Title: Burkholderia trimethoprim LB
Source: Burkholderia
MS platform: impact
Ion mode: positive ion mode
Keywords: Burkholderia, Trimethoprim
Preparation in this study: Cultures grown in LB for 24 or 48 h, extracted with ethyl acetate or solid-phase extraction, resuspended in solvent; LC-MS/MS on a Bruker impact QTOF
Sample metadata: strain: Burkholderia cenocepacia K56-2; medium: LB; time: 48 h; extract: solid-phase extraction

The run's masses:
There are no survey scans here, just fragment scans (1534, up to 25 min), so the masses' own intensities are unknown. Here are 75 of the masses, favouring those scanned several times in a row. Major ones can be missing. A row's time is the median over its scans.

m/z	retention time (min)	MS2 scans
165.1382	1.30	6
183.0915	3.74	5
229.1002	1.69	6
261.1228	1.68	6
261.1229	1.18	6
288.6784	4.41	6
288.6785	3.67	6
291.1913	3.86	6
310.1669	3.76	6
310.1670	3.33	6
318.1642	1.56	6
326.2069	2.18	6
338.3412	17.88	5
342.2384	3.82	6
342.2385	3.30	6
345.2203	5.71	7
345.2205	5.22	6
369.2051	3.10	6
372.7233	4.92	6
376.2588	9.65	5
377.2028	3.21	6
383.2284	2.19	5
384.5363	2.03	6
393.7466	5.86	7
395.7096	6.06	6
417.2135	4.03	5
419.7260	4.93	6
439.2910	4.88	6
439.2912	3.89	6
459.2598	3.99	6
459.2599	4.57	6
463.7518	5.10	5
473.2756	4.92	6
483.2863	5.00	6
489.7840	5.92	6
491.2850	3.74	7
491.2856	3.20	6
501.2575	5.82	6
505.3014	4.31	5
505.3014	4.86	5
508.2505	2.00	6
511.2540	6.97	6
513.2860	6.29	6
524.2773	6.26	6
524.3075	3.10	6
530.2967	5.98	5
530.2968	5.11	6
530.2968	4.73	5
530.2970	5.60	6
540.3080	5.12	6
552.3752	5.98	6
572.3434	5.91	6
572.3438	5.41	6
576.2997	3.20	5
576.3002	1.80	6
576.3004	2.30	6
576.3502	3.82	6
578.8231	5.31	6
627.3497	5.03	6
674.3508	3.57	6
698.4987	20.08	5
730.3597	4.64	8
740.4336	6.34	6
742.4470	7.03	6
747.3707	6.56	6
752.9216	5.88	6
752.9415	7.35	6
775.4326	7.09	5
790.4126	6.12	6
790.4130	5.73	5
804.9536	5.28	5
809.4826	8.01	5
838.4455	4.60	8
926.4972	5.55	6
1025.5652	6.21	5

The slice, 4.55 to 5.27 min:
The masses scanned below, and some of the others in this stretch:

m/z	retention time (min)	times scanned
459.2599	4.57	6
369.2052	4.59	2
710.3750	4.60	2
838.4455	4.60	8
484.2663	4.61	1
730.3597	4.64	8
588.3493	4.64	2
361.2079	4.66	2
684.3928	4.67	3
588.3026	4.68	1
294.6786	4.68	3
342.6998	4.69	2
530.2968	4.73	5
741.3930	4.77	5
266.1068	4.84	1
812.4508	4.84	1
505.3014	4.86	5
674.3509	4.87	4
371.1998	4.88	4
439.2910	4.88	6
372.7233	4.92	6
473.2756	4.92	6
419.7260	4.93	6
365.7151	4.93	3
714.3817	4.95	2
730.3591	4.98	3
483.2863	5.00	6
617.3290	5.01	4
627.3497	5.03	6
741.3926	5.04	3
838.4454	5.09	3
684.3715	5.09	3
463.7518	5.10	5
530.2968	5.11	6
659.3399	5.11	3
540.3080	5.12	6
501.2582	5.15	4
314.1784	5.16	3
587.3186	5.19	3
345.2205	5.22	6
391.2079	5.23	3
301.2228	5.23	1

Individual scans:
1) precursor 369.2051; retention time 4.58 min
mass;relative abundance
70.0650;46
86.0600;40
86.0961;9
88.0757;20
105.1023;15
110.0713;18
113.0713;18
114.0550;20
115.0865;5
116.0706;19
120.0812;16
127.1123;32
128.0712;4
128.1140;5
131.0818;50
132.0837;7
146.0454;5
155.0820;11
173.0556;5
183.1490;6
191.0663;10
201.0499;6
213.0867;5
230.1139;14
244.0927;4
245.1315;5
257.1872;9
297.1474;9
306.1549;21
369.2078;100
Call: By mass alone: 128.0712 C6H10NO2+, 127.1123 C8H15O+, 116.0706 C5H10NO2+, 115.0865 C5H11N2O+, 114.0550 C5H8NO2+, 113.0713 C5H9N2O+, 105.1023 C4H13N2O+, 88.0757 C4H10NO+, 86.0961 C5H12N+, 86.0600 C4H8NO+, 70.0650 C4H8N+. Often a marker: 86.0961 (leucine or isoleucine immonium), 70.0650 (proline immonium); isomers are possible.

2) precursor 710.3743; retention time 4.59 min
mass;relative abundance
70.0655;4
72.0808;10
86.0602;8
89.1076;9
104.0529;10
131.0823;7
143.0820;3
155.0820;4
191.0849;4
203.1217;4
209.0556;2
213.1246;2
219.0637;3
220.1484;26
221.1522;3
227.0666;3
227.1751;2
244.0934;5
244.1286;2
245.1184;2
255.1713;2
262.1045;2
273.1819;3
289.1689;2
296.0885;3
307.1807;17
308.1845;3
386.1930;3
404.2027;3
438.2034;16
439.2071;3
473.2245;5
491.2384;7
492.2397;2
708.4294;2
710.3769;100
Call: Ion C29H56N7O11S+, likely [M+H]+ of C29H55N7O11S; structure open. (p = 0.76).
Fragment ions: 710.3769: C29H56N7O11S+ (precursor); 438.2034: C16H32N5O7S+; 404.2027: C17H30N3O8+; 255.1713: C13H23N2O3+; 245.1184: C8H17N6OS+; 244.1286: C10H18N3O4+; 227.1751: C12H23N2O2+; 220.1484: C9H22N3OS+; 203.1217: C9H19N2OS+; 155.0820: C7H11N2O2+; 143.0820: C6H11N2O2+; 104.0529: C4H10NS+; 89.1076: C4H13N2+; 86.0602: C4H8NO+; 72.0808: C4H10N+; 70.0655: C4H8N+

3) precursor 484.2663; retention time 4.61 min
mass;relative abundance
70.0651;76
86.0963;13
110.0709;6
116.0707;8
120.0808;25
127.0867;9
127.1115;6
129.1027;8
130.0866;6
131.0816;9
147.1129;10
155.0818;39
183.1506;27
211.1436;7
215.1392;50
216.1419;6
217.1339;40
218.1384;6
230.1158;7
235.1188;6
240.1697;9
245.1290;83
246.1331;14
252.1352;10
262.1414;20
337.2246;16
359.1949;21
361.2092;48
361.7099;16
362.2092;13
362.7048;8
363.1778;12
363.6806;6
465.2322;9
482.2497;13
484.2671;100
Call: By mass alone: 130.0866 C6H12NO2+, 129.1027 C6H13N2O+, 127.0867 C6H11N2O+, 116.0707 C5H10NO2+, 110.0709 C5H8N3+, 86.0963 C5H12N+, 70.0651 C4H8N+. Often a marker: 86.0963 (leucine or isoleucine immonium), 70.0651 (proline immonium); isomers are possible.

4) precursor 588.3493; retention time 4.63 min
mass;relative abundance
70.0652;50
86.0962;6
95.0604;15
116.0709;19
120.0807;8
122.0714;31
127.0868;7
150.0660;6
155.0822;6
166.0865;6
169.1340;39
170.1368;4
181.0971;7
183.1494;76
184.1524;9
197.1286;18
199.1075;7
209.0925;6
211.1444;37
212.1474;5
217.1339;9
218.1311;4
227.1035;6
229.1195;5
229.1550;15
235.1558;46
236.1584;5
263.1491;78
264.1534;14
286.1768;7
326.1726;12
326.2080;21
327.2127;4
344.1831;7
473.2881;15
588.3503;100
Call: Ion C29H46N7O6+, likely [M+H]+ of C29H45N7O6; structure open. (p = 0.72).
Fragment ions: 588.3503: C29H46N7O6+ (precursor); 235.1558: C12H19N4O+; 229.1550: C11H21N2O3+; 229.1195: C11H13N6+; 217.1339: C13H17N2O+; 211.1444: C11H19N2O2+; 209.0925: C10H13N2O3+; 199.1075: C9H15N2O3+; 197.1286: C10H17N2O2+; 181.0971: C9H13N2O2+; 169.1340: C9H17N2O+; 166.0865: C9H12NO2+; 155.0822: C7H11N2O2+; 150.0660: C7H8N3O+; 127.0868: C6H11N2O+; 122.0714: C6H8N3+; 116.0709: C5H10NO2+; 95.0604: C5H7N2+; 86.0962: C5H12N+; 70.0652: C4H8N+

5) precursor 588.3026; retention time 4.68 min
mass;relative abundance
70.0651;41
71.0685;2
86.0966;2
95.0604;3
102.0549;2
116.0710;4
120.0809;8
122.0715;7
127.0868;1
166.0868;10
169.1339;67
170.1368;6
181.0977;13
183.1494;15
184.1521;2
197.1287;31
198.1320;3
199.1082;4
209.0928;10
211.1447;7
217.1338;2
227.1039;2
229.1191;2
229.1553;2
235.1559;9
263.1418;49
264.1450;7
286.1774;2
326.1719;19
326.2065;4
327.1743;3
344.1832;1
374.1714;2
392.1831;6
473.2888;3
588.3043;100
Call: Tentatively CC(C)C(NC(=O)C1CCCN1)C(=O)NC(CCC(=O)O)C(=O)N1CCCC1C(=O)NC(Cc1ccccc1)C(=O)O or a related isomer (C29H41N5O8, [M+H]+). (p = 0.52).
Fragment ions: 588.3043: C29H42N5O8+ (precursor); 326.2065: C16H28N3O4+; 263.1418: C19H19O+; 235.1559: C12H19N4O+; 211.1447: C11H19N2O2+; 209.0928: C10H13N2O3+; 199.1082: C9H15N2O3+; 197.1287: C10H17N2O2+; 181.0977: C9H13N2O2+; 169.1339: C9H17N2O+; 166.0868: C9H12NO2+; 122.0715: C6H8N3+; 116.0710: C5H10NO2+; 70.0651: C4H8N+
Possible structures for C29H41N5O8 [M+H]+ (probability): CC(C)C(NC(=O)C1CCCN1)C(=O)NC(CCC(=O)O)C(=O)N1CCCC1C(=O)NC(Cc1ccccc1)C(=O)O: 0.32; other: 0.68

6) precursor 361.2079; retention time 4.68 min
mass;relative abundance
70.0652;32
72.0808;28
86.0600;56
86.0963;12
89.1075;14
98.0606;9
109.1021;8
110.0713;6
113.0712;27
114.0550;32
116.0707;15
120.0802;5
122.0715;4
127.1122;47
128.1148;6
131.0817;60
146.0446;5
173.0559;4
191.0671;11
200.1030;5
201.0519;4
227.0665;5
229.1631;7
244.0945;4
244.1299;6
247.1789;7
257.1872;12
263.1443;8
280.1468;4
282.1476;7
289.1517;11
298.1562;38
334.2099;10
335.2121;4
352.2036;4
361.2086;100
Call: By mass alone: 127.1122 C8H15O+, 116.0707 C5H10NO2+, 114.0550 C5H8NO2+, 113.0712 C5H9N2O+, 98.0606 C5H8NO+, 89.1075 C4H13N2+, 86.0963 C5H12N+, 86.0600 C4H8NO+, 72.0808 C4H10N+, 70.0652 C4H8N+. Often a marker: 86.0963 (leucine or isoleucine immonium), 70.0652 (proline immonium); isomers are possible.

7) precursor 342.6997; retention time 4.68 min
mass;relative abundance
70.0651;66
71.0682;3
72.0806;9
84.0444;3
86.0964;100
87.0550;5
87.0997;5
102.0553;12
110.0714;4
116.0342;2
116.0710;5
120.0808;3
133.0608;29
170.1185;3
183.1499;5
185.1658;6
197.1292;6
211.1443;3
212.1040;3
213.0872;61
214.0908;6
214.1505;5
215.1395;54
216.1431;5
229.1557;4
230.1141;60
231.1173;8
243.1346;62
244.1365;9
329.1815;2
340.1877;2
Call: By mass alone: 116.0710 C5H10NO2+, 102.0553 C4H8NO2+, 87.0550 C3H7N2O+, 86.0964 C5H12N+, 72.0806 C4H10N+, 70.0651 C4H8N+. Often a marker: 86.0964 (leucine or isoleucine immonium), 70.0651 (proline immonium); isomers are possible.

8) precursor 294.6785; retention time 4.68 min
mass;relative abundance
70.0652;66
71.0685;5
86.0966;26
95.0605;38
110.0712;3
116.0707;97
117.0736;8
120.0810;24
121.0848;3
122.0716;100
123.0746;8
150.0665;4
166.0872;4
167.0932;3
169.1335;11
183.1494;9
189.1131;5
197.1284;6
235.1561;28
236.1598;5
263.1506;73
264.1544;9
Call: By mass alone: 86.0966 C5H12N+, 70.0652 C4H8N+. Often a marker: 86.0966 (leucine or isoleucine immonium), 70.0652 (proline immonium); isomers are possible.

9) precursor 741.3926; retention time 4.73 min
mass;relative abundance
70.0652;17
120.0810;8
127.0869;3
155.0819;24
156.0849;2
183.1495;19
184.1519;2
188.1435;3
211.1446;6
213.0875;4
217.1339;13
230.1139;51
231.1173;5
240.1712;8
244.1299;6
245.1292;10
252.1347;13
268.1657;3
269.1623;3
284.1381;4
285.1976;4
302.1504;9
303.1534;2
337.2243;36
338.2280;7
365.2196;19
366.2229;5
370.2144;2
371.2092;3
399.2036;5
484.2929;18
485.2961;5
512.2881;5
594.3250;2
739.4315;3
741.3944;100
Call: Ion C36H53N8O9+, likely [M+H]+ of C36H52N8O9; structure open. (p = 0.88).
Fragment ions: 741.3944: C36H53N8O9+ (precursor); 302.1504: C16H20N3O3+; 284.1381: C16H18N3O2+; 268.1657: C13H22N3O3+; 252.1347: C12H18N3O3+; 245.1292: C14H17N2O2+; 240.1712: C12H22N3O2+; 217.1339: C13H17N2O+; 211.1446: C11H19N2O2+; 188.1435: C13H18N+; 155.0819: C7H11N2O2+; 127.0869: C6H11N2O+; 70.0652: C4H8N+
Possible structures for C36H52N8O9 [M+H]+ (probability): CCC(C)C(NC(=O)C1CCCN1C(=O)CNC(=O)C1CCCN1C(=O)C(N)Cc1ccccc1)C(=O)N1CCCC1C(=O)NC(CC(N)=O)C(=O)O: 0.47; other: 0.53

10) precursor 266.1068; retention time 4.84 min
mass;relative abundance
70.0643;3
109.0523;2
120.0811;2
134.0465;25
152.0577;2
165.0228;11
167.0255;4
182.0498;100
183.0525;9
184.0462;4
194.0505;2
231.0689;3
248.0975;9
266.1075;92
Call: [M+H]+ of C11H15N5OS, probably CSc1nc(NCC=C(C)CO)c2[nH]cnc2n1. (p = 0.73). Class: Imidazopyrimidines.
Fragment ions: 266.1075: C11H16N5OS+ (precursor); 248.0975: C11H14N5S+ (H2O lost); 182.0498: C6H8N5S+ (C5H8O lost); 165.0228: C6H5N4S+ (C5H11NO lost); 134.0465: C5H4N5+ (C6H12OS lost)
Possible structures for C11H15N5OS [M+H]+ (probability): CSc1nc(NCC=C(C)CO)c2[nH]cnc2n1: 0.73; other: 0.27

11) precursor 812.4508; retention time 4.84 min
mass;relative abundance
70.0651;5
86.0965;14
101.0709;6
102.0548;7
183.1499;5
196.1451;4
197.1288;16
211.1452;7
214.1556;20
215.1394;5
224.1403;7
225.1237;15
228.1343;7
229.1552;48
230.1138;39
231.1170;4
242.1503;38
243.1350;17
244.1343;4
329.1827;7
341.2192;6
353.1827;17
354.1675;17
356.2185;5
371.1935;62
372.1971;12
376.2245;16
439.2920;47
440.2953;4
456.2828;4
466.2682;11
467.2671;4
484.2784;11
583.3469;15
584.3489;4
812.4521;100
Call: By mass alone: 102.0548 C4H8NO2+, 101.0709 C4H9N2O+, 86.0965 C5H12N+, 70.0651 C4H8N+. Often a marker: 86.0965 (leucine or isoleucine immonium); isomers are possible.

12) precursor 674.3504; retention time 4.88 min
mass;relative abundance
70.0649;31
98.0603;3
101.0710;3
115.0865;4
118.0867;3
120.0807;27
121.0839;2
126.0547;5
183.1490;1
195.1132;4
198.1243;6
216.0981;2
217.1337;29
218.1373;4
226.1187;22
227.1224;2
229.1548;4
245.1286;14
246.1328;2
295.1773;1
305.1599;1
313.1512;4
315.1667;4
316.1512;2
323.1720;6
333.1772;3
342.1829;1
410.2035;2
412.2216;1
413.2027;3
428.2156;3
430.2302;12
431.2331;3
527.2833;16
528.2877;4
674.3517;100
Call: [M+H]+ of C32H47N7O9; probably CC(C)C(NC(=O)C(CO)NC(=O)C(CCC(N)=O)NC(=O)C1CCCN1C(=O)C1CCCN1C(=O)C(N)Cc1ccccc1)C(=O)O or a near isomer. (p = 0.77). Class: Polypeptides.
Fragment ions: 674.3517: C32H48N7O9+ (precursor); 430.2302: C18H32N5O7+; 413.2027: C18H29N4O7+; 412.2216: C23H30N3O4+; 410.2035: C18H28N5O6+; 333.1772: C13H25N4O6+; 323.1720: C15H23N4O4+; 315.1667: C13H23N4O5+; 313.1512: C13H21N4O5+; 245.1286: C14H17N2O2+; 229.1548: C11H21N2O3+; 226.1187: C10H16N3O3+; 217.1337: C13H17N2O+; 198.1243: C9H16N3O2+; 195.1132: C10H15N2O2+; 126.0547: C6H8NO2+; 118.0867: C5H12NO2+; 115.0865: C5H11N2O+; 101.0710: C4H9N2O+; 98.0603: C5H8NO+; 70.0649: C4H8N+

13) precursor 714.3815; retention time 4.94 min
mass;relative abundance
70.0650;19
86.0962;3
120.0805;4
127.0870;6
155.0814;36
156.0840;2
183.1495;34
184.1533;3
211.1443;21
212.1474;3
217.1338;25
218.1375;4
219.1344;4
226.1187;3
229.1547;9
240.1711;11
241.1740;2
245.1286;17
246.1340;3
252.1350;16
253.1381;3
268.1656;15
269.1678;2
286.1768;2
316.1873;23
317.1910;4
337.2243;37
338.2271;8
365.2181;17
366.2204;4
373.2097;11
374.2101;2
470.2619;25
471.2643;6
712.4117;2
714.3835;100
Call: Ion C35H52N7O9+, likely [M+H]+ of C35H51N7O9; structure open. (p = 0.98). Class: Polypeptides.
Fragment ions: 714.3835: C35H52N7O9+ (precursor); 268.1656: C13H22N3O3+; 245.1286: C14H17N2O2+; 240.1711: C12H22N3O2+; 229.1547: C11H21N2O3+; 226.1187: C10H16N3O3+; 217.1338: C13H17N2O+; 211.1443: C11H19N2O2+; 155.0814: C7H11N2O2+; 127.0870: C6H11N2O+; 86.0962: C5H12N+; 70.0650: C4H8N+

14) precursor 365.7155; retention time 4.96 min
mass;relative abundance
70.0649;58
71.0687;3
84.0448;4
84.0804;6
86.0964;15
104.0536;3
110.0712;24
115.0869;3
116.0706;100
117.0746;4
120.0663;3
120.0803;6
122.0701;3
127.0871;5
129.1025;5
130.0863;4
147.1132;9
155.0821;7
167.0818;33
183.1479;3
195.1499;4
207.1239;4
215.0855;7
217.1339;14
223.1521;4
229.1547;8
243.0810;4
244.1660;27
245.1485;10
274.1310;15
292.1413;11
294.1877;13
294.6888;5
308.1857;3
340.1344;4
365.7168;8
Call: By mass alone: 116.0706 C5H10NO2+, 86.0964 C5H12N+, 84.0804 C5H10N+, 70.0649 C4H8N+. Often a marker: 70.0649 (proline immonium); isomers are possible.

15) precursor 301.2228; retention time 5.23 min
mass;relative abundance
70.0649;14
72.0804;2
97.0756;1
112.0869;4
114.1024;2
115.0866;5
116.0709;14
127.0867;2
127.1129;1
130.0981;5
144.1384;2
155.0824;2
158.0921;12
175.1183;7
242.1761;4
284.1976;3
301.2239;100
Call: Ion C14H29N4O3+, likely [M+H]+ of C14H28N4O3; structure open. (p = 0.99). Class: Carboxylic acids and derivatives.
Fragment ions: 301.2239: C14H29N4O3+ (precursor); 284.1976: C14H26N3O3+ (NH3 lost); 242.1761: C13H24NO3+ (CH5N3 lost); 175.1183: C6H15N4O2+ (C8H14O lost); 158.0921: C6H12N3O2+ (C8H17NO lost); 144.1384: C8H18NO+ (C6H11N3O2 lost); 130.0981: C5H12N3O+ (C9H17NO2 lost); 127.0867: C6H11N2O+ (C8H18N2O2 lost); 116.0709: C5H10NO2+ (C9H19N3O lost); 115.0866: C5H11N2O+ (C9H18N2O2 lost); 114.1024: C5H12N3+ (C9H17NO3 lost); 112.0869: C5H10N3+ (C9H19NO3 lost); 97.0756: C5H9N2+; 72.0804: C4H10N+; 70.0649: C4H8N+
Possible structures for C14H28N4O3 [M+H]+ (probability): 5-(diaminomethylideneamino)-2-(octanoylamino)pentanoic acid, CCCCCCCC(=O)NC(CCCNC(=N)N)C(=O)O (in silico): 0.15; other: 0.85

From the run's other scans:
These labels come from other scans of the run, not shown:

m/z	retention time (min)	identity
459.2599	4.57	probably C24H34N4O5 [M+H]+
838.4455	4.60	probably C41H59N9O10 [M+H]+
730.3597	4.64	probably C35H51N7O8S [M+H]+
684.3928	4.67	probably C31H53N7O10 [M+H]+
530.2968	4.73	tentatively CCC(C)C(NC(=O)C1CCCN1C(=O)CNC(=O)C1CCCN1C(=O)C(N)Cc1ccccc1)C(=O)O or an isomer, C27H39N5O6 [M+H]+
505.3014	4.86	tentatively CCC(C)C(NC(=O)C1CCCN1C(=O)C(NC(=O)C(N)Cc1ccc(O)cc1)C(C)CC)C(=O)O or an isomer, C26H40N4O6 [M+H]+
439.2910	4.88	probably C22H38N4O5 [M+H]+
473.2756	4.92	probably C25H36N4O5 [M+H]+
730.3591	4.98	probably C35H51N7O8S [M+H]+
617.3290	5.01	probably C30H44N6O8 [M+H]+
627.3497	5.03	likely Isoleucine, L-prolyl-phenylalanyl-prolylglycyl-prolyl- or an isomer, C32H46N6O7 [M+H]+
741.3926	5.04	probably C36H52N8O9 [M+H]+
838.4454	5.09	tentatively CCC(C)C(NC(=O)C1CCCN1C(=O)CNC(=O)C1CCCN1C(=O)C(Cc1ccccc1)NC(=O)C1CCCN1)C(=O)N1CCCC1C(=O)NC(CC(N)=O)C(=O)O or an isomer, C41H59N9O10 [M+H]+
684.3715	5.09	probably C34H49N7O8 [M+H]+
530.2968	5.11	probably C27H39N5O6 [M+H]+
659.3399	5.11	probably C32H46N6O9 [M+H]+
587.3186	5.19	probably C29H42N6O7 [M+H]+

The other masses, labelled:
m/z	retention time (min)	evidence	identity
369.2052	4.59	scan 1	unassigned
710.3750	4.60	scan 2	probably C29H55N7O11S [M+H]+
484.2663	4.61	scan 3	unassigned
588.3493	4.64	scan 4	probably C29H45N7O6 [M+H]+
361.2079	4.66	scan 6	unassigned
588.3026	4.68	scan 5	tentatively CC(C)C(NC(=O)C1CCCN1)C(=O)NC(CCC(=O)O)C(=O)N1CCCC1C(=O)NC(Cc1ccccc1)C(=O)O or an isomer, C29H41N5O8 [M+H]+
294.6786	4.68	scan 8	unassigned
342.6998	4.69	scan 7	unassigned
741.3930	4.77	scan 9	probably C36H52N8O9 [M+H]+
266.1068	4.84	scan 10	likely CSc1nc(NCC=C(C)CO)c2[nH]cnc2n1, C11H15N5OS [M+H]+
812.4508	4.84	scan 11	unassigned
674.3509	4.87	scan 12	likely CC(C)C(NC(=O)C(CO)NC(=O)C(CCC(N)=O)NC(=O)C1CCCN1C(=O)C1CCCN1C(=O)C(N)Cc1ccccc1)C(=O)O or an isomer, C32H47N7O9 [M+H]+
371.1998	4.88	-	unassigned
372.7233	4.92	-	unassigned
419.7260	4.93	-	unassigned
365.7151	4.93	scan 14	unassigned
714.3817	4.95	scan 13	probably C35H51N7O9 [M+H]+
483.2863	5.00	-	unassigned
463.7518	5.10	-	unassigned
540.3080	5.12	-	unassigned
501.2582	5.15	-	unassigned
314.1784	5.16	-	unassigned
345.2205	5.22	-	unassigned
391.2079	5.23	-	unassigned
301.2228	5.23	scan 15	probably C14H28N4O3 [M+H]+